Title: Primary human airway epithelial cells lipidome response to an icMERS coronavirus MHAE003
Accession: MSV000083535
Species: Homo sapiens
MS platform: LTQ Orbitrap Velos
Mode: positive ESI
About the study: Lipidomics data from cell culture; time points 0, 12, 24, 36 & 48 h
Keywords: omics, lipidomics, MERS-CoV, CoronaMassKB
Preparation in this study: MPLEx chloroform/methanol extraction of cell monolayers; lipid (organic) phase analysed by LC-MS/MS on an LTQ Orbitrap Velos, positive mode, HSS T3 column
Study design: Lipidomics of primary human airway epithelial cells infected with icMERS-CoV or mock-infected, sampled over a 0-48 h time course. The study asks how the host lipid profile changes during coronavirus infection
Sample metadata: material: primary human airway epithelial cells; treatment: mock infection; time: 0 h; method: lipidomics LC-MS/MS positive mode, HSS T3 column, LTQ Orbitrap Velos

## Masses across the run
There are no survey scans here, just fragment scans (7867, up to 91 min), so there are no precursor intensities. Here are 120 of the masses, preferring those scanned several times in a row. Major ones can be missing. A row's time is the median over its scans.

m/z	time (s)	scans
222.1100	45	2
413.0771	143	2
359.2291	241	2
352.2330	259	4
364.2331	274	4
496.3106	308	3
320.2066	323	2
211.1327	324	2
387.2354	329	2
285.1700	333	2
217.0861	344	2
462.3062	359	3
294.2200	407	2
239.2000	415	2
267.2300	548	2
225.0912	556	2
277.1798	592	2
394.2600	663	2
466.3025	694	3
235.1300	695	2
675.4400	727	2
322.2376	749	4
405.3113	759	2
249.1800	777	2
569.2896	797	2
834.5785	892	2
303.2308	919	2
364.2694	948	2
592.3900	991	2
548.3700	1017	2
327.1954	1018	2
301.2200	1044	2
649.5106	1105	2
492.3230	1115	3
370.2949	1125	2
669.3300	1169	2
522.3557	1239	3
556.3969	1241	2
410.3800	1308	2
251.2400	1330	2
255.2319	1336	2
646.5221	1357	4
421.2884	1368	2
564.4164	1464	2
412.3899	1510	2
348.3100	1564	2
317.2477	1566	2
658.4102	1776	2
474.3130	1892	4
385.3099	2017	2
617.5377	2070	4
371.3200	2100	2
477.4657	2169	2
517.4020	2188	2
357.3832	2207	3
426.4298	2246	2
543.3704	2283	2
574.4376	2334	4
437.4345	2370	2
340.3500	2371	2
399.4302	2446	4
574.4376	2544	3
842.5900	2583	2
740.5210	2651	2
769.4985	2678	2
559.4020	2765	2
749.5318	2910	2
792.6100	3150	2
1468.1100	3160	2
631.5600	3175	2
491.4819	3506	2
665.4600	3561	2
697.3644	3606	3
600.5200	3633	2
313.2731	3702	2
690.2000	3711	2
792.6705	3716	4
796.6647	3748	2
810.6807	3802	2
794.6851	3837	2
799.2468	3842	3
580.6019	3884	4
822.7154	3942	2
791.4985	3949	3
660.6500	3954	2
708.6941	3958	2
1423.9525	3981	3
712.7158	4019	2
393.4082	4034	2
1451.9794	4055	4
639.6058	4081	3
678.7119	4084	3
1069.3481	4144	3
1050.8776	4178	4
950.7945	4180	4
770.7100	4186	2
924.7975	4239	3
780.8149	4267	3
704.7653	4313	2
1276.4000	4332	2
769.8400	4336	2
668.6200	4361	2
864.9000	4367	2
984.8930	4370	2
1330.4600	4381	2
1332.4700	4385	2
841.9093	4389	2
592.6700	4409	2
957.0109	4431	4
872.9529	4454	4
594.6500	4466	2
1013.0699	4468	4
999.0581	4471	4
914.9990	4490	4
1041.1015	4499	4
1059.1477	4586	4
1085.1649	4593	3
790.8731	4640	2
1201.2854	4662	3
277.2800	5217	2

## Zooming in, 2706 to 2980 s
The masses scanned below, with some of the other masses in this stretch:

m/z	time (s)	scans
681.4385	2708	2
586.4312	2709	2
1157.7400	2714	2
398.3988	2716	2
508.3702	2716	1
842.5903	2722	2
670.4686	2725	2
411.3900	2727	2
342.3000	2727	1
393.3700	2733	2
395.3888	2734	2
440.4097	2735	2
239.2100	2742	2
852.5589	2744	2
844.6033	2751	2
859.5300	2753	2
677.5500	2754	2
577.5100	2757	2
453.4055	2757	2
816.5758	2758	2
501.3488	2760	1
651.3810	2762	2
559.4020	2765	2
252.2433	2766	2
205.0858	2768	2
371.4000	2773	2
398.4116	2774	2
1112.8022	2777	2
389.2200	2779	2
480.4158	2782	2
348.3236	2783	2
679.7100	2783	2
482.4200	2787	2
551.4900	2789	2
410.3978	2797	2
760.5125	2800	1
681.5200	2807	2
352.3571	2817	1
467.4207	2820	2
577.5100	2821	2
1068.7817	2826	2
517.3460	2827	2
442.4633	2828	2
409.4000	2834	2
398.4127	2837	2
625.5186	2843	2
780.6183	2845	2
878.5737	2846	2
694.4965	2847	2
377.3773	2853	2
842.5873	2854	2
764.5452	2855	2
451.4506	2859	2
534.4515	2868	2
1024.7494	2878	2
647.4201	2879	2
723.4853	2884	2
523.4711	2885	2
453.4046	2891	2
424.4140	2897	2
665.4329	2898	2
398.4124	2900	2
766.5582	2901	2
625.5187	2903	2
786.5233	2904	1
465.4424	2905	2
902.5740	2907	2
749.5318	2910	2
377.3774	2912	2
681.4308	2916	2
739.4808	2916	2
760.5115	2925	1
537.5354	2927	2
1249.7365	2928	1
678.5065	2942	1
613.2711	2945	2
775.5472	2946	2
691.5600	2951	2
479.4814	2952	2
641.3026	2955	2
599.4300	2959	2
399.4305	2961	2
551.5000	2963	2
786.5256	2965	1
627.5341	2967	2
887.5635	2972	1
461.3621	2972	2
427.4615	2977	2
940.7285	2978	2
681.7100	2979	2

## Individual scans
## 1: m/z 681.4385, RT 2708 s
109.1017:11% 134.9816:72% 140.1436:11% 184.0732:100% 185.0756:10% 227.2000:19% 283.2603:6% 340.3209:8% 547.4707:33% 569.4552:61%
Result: Low-mass fragments fit 140.1436 C9H18N+, 109.1017 C8H13+.

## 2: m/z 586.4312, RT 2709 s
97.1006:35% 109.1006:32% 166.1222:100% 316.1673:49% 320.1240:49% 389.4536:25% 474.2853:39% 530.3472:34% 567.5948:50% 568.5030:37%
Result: Low-mass fragments fit 109.1006 C8H13+, 97.1006 C7H13+.

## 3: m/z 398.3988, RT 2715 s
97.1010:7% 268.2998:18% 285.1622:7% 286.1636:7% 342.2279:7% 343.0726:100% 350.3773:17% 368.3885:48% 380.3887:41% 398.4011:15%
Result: C25H52NO2+; most likely C25H51NO2 as [M+H]+. No structure assigned.
Fragment ions: 97.1010 = C7H13+ | 268.2998 = C18H38N+ | 350.3773 = C24H48N+ loss of CH4O2 | 368.3885 = C24H50NO+ loss of CH2O | 380.3887 = C25H50NO+ loss of H2O | 398.4011 = C25H52NO2+ precursor

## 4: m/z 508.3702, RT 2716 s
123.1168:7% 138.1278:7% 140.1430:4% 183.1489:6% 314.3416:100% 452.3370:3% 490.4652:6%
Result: Low-mass fragments fit 138.1278 C9H16N+, 123.1168 C9H15+.

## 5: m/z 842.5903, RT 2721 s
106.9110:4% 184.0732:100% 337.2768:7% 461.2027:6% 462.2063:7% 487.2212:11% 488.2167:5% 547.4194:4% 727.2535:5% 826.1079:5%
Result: Best ion formula, uncertain: C46H85NO10P+.
Fragment ions: 184.0732 = C5H15NO4P+

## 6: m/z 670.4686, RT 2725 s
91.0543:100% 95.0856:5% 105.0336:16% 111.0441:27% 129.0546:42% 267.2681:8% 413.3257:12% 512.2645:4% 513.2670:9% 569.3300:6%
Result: Low-mass fragments fit 91.0543 C7H7+. Formula candidates: C40H64NO7+ 0.41.

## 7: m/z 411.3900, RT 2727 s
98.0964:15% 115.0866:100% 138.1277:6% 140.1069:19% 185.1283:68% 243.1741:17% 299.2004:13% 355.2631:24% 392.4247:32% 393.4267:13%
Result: Low-mass fragments fit 138.1277 C9H16N+, 115.0866 C5H11N2O+, 98.0964 C6H12N+.

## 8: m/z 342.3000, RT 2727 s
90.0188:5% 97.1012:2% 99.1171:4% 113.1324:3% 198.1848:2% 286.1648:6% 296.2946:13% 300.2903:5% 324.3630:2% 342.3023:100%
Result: C20H40NO3+; most likely C20H39NO3 as [M+H]+. No structure assigned.
Fragment ions: 90.0188 = C2H4NO3+ | 97.1012 = C7H13+ | 99.1171 = C7H15+ | 113.1324 = C8H17+ | 198.1848 = C12H24NO+ | 296.2946 = C19H38NO+ loss of CH2O2 | 300.2903 = C18H38NO2+ loss of C2H2O | 342.3023 = C20H40NO3+ precursor

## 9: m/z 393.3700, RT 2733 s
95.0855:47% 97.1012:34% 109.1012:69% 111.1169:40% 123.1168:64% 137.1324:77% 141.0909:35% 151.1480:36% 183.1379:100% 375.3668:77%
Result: Best ion formula, uncertain: C26H49O2+. This scan alone may not settle the call.
Fragment ions: 95.0855 = C7H11+ | 97.1012 = C7H13+ | 109.1012 = C8H13+ | 111.1169 = C8H15+ | 123.1168 = C9H15+ | 137.1324 = C10H17+ | 141.0909 = C8H13O2+ | 151.1480 = C11H19+ | 183.1379 = C11H19O2+

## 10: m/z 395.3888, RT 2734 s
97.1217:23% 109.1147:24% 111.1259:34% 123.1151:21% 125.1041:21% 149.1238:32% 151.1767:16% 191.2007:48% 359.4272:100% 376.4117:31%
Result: Composition C26H51O2+; not identified further. This scan alone may not settle the call. Some main peaks are unassigned, so the spectrum may be mixed.

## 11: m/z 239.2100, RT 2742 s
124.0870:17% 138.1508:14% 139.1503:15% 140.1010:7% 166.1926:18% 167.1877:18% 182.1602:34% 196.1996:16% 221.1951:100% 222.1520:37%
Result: Composition C14H27N2O+; not identified further. This scan alone may not settle the call. Some main peaks are unassigned, so the spectrum may be mixed.

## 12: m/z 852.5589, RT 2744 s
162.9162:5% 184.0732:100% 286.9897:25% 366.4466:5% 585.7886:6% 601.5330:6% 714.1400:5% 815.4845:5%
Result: Best ion formula, uncertain: C43H83NO13P+.
Fragment ions: 184.0732 = C5H15NO4P+ | 601.5330 = C36H74O4P+

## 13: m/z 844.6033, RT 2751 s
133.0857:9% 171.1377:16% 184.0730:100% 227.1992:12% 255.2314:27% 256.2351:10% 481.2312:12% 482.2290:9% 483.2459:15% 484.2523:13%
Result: Tentatively the lipid PC 38:3;O2 (C46H86NO10P, [M+H]+).
Fragment ions: 171.1377 = C10H19O2+ | 184.0730 = C5H15NO4P+ | 227.1992 = C14H27O2+ | 255.2314 = C16H31O2+

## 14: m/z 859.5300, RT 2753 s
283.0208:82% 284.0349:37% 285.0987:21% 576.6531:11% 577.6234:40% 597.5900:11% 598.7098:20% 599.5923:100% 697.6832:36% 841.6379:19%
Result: Best ion formula, uncertain: C43H81NaO13P+.

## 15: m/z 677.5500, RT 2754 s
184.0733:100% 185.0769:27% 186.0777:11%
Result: Best ion formula, uncertain: C37H76N2O6P+. The selected precursor is its M+2 isotope peak.

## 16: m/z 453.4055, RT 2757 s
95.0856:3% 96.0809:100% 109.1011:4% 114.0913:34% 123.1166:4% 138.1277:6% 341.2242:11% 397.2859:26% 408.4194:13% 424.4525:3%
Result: Low-mass fragments fit 138.1277 C9H16N+, 96.0809 C6H10N+. Formula candidates: C27H53N2O3+ 0.15.

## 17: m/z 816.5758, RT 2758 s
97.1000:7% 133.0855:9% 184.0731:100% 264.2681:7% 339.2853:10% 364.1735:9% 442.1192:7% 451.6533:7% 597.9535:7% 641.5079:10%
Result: Best ion formula, uncertain: C44H83NO10P+.
Fragment ions: 97.1000 = C7H13+ | 184.0731 = C5H15NO4P+ | 264.2681 = C18H34N+

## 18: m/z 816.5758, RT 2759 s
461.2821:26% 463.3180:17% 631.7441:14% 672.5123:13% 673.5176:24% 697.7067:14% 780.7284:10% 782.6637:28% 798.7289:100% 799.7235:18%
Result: Best ion formula, uncertain: C44H83NO10P+. This scan alone may not settle the call. Some main peaks are unassigned, so the spectrum may be mixed.

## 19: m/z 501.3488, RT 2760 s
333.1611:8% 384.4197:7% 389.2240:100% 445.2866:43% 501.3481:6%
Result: C31H50O3P+; most likely C31H49O3P as [M+H]+. No structure assigned.
Fragment ions: 333.1611 = C19H26O3P+ | 389.2240 = C23H34O3P+ | 445.2866 = C27H42O3P+ loss of C4H8 | 501.3481 = C31H50O3P+ precursor

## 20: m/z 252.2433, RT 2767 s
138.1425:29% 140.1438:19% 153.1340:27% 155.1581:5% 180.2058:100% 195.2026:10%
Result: Composition C15H30N3+; not identified further. This scan alone may not settle the call. Some main peaks are unassigned, so the spectrum may be mixed.

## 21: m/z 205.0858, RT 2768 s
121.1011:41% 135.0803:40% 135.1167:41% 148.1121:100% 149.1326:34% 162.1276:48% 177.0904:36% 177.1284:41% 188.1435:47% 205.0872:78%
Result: Best ion formula, uncertain: C12H13O3+. This scan alone may not settle the call.

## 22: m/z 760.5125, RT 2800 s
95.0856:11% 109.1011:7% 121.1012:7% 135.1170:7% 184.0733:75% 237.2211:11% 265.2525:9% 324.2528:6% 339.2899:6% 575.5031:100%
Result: Lipid: PS 34:2 (C40H74NO10P, [M+H]+).
Fragment ions: 95.0856 = C7H11+ | 109.1011 = C8H13+ | 121.1012 = C9H13+ | 135.1170 = C10H15+ | 237.2211 = C16H29O+ | 265.2525 = C18H33O+ | 324.2528 = C19H34NO3+ | 339.2899 = C21H39O3+ | 575.5031 = C37H67O4+

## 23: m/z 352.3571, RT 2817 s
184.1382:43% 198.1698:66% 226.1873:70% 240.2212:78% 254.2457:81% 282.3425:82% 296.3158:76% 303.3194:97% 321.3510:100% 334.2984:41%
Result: Best ion formula, uncertain: C23H46NO+. Some main peaks are unassigned, so the spectrum may be mixed.

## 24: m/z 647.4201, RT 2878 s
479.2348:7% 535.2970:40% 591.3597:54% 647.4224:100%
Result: Neutral losses: C4H8 to 591.3597. Formula candidates: C30H63O14+ 0.34.

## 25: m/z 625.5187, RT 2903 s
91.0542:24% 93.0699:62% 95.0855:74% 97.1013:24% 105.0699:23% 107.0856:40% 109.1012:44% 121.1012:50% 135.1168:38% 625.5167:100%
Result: Composition C41H69O4+; not identified further.
Fragment ions: 91.0542 = C7H7+ | 93.0699 = C7H9+ | 95.0855 = C7H11+ | 97.1013 = C7H13+ | 105.0699 = C8H9+ | 107.0856 = C8H11+ | 109.1012 = C8H13+ | 121.1012 = C9H13+ | 135.1168 = C10H15+ | 625.5167 = C41H69O4+ precursor

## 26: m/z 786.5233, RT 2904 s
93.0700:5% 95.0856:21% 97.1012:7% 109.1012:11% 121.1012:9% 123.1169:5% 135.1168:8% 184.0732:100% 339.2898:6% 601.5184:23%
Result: C42H77NO10P+; most likely C42H76NO10P as [M+H]+. No structure assigned.
Fragment ions: 93.0700 = C7H9+ | 95.0856 = C7H11+ | 97.1012 = C7H13+ | 109.1012 = C8H13+ | 121.1012 = C9H13+ | 123.1169 = C9H15+ | 135.1168 = C10H15+ | 184.0732 = C5H15NO4P+ | 339.2898 = C21H39O3+ | 601.5184 = C39H69O4+

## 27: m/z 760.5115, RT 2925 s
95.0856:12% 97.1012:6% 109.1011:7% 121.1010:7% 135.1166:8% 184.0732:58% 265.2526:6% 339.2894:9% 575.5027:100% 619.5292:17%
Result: Fragments are those of a phosphatidylserine. Mass fits PS 34:2, C40H74NO10P, as [M+H]+.
Fragment ions: 95.0856 = C7H11+ | 97.1012 = C7H13+ | 109.1011 = C8H13+ | 121.1010 = C9H13+ | 135.1166 = C10H15+ | 265.2526 = C18H33O+ | 339.2894 = C21H39O3+ | 575.5027 = C37H67O4+ | 619.5292 = C39H71O5+

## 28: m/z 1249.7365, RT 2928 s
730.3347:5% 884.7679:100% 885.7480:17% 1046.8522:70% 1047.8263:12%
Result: Tentatively CCCCCCCCCCCCCC=CC(O)C(COC1OC(CO)C(OC2OC(CO)C(OC3OC(CO)C(O)C(O)C3NC(C)=O)C(OC3OC(CO)C(O)C(O)C3O)C2O)C(O)C1O)NC(=O)CCCCCCCCCCCCCCC or a related isomer (C60H110N2O23, [M+Na]+). This scan alone may not settle the call.
Fragment ions: 730.3347 = C27H56NO21+

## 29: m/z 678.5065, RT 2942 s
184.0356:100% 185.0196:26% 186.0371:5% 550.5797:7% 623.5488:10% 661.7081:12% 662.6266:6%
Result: Formula candidates: C36H73NO8P+ 0.42.

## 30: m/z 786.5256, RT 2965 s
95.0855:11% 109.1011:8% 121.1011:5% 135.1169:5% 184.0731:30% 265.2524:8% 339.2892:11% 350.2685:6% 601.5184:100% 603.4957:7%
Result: Lipid: PS 36:3 (C42H76NO10P, [M+H]+).
Fragment ions: 95.0855 = C7H11+ | 109.1011 = C8H13+ | 121.1011 = C9H13+ | 135.1169 = C10H15+ | 265.2524 = C18H33O+ | 339.2892 = C21H39O3+ | 350.2685 = C21H36NO3+ | 601.5184 = C39H69O4+ | 603.4957 = C38H67O5+

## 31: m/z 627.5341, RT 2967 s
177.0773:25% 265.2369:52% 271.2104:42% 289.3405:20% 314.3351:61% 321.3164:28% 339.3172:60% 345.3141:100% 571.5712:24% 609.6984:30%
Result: Composition C41H71O4+; not identified further. This scan alone may not settle the call. Some main peaks are unassigned, so the spectrum may be mixed.

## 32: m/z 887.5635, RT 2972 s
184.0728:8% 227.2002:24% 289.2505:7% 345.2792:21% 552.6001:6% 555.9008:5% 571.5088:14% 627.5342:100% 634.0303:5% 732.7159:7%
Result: C47H84O13P+; most likely C47H83O13P as [M+H]+. No structure assigned.
Fragment ions: 227.2002 = C14H27O2+ | 289.2505 = C20H33O+ | 345.2792 = C23H37O2+ | 571.5088 = C38H67O3+ | 627.5342 = C41H71O4+

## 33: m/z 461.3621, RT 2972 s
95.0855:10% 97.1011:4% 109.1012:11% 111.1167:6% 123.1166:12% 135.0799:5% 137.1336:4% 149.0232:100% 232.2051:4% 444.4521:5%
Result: C29H49O4+; most likely C29H48O4 as [M+H]+. No structure assigned.
Fragment ions: 95.0855 = C7H11+ | 97.1011 = C7H13+ | 109.1012 = C8H13+ | 111.1167 = C8H15+ | 123.1166 = C9H15+ | 135.0799 = C9H11O+ | 137.1336 = C10H17+ | 149.0232 = C8H5O3+
Chance of each structure for C29H48O4 [M+H]+: 0.19 1-O-decyl 2-O-undecyl benzene-1,2-dicarboxylate, CCCCCCCCCCCOC(=O)c1ccccc1C(=O)OCCCCCCCCCC | 0.07 2-henicosoxycarbonylbenzoic acid, CCCCCCCCCCCCCCCCCCCCCOC(=O)c1ccccc1C(=O)O | 0.03 1-O-decyl 2-O-(9-methyldecyl) benzene-1,2-dicarboxylate, CCCCCCCCCCOC(=O)c1ccccc1C(=O)OCCCCCCCCC(C)C | 0.71 something else

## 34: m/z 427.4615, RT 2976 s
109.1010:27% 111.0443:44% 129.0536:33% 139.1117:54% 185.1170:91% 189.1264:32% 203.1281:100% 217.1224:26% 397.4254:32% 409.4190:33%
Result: Low-mass fragments fit 109.1010 C8H13+.

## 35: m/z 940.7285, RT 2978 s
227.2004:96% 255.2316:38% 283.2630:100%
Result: Tentatively CCCCCCCCCCCCCCCC(=O)OCCOCCOCCOCCOCCOCCOCCOCCOCCOCCOCCOC(=O)CCCCCCCCCCC or a related isomer (C50H98O14, [M+NH4]+).
Fragment ions: 227.2004 = C14H27O2+ | 255.2316 = C16H31O2+ | 283.2630 = C18H35O2+

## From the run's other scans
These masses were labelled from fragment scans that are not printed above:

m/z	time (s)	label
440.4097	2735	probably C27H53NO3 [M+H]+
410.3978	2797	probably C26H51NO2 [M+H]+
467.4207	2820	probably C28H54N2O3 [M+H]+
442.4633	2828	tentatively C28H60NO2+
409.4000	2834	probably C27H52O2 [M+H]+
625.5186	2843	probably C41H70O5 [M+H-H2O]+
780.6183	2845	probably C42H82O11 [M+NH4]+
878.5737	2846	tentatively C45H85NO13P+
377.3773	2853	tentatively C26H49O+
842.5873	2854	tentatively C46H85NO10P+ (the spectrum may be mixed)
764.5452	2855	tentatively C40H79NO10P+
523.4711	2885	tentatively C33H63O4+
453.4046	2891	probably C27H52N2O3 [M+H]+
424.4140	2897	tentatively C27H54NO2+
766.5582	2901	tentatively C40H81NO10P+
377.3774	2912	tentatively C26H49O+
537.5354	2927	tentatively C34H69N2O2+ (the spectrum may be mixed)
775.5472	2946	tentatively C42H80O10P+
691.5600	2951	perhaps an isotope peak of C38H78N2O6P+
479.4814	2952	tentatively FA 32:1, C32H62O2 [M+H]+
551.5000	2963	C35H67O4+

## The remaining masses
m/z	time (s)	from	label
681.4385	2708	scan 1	unassigned
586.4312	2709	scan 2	unassigned
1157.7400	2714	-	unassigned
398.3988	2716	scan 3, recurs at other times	probably C25H51NO2 [M+H]+ (perhaps background, or a peak's tail)
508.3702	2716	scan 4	unassigned
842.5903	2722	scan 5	tentatively C46H85NO10P+
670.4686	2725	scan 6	unassigned
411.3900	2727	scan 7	unassigned
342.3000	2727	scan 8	probably C20H39NO3 [M+H]+
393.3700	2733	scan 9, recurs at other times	tentatively C26H49O2+ (perhaps background, or a peak's tail)
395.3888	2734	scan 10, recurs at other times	probably C26H51O2+ (the spectrum may be mixed) (perhaps background, or a peak's tail)
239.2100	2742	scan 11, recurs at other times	probably C14H27N2O+ (the spectrum may be mixed) (perhaps background, or a peak's tail)
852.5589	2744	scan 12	tentatively C43H83NO13P+
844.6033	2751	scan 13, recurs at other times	tentatively PC 38:3;O2, C46H86NO10P [M+H]+ (perhaps background, or a peak's tail)
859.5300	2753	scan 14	tentatively C43H81NaO13P+
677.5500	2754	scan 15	perhaps an isotope peak of C37H76N2O6P+
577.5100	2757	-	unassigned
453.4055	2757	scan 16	unassigned
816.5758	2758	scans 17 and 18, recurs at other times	tentatively C44H83NO10P+ (perhaps background, or a peak's tail)
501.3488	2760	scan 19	probably C31H49O3P [M+H]+
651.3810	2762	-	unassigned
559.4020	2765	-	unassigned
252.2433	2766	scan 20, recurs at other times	probably C15H30N3+ (the spectrum may be mixed) (perhaps background, or a peak's tail)
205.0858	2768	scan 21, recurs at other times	tentatively C12H13O3+ (perhaps background, or a peak's tail)
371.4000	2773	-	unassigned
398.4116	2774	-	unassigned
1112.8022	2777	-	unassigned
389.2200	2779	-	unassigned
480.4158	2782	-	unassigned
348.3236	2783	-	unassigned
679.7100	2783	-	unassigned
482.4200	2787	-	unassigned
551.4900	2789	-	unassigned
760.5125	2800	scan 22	PS 34:2, C40H74NO10P [M+H]+
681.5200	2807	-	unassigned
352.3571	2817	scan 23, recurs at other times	tentatively C23H46NO+ (the spectrum may be mixed) (perhaps background, or a peak's tail)
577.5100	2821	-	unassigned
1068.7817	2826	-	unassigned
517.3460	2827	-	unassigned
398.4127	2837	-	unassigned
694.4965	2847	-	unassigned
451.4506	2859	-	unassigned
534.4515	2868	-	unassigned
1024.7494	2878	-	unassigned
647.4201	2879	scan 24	unassigned
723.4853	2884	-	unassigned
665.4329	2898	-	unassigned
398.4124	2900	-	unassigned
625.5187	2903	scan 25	C41H69O4+
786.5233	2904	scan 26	probably C42H76NO10P [M+H]+
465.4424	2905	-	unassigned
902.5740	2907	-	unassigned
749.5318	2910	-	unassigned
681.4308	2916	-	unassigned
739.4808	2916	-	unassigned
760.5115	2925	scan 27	PS 34:2, C40H74NO10P [M+H]+
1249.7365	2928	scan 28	tentatively CCCCCCCCCCCCCC=CC(O)C(COC1OC(CO)C(OC2OC(CO)C(OC3OC(CO)C(O)C(O)C3NC(C)=O)C(OC3OC(CO)C(O)C(O)C3O)C2O)C(O)C1O)NC(=O)CCCCCCCCCCCCCCC or an isomer, C60H110N2O23 [M+Na]+
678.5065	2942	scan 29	unassigned
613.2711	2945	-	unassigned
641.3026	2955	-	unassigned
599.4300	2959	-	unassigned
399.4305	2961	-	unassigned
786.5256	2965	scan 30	PS 36:3, C42H76NO10P [M+H]+
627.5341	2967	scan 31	probably C41H71O4+ (the spectrum may be mixed)
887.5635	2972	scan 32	probably C47H83O13P [M+H]+
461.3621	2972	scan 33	probably C29H48O4 [M+H]+
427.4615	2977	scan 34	unassigned
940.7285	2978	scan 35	tentatively CCCCCCCCCCCCCCCC(=O)OCCOCCOCCOCCOCCOCCOCCOCCOCCOCCOCCOC(=O)CCCCCCCCCCC or an isomer, C50H98O14 [M+NH4]+, usually a lab contaminant
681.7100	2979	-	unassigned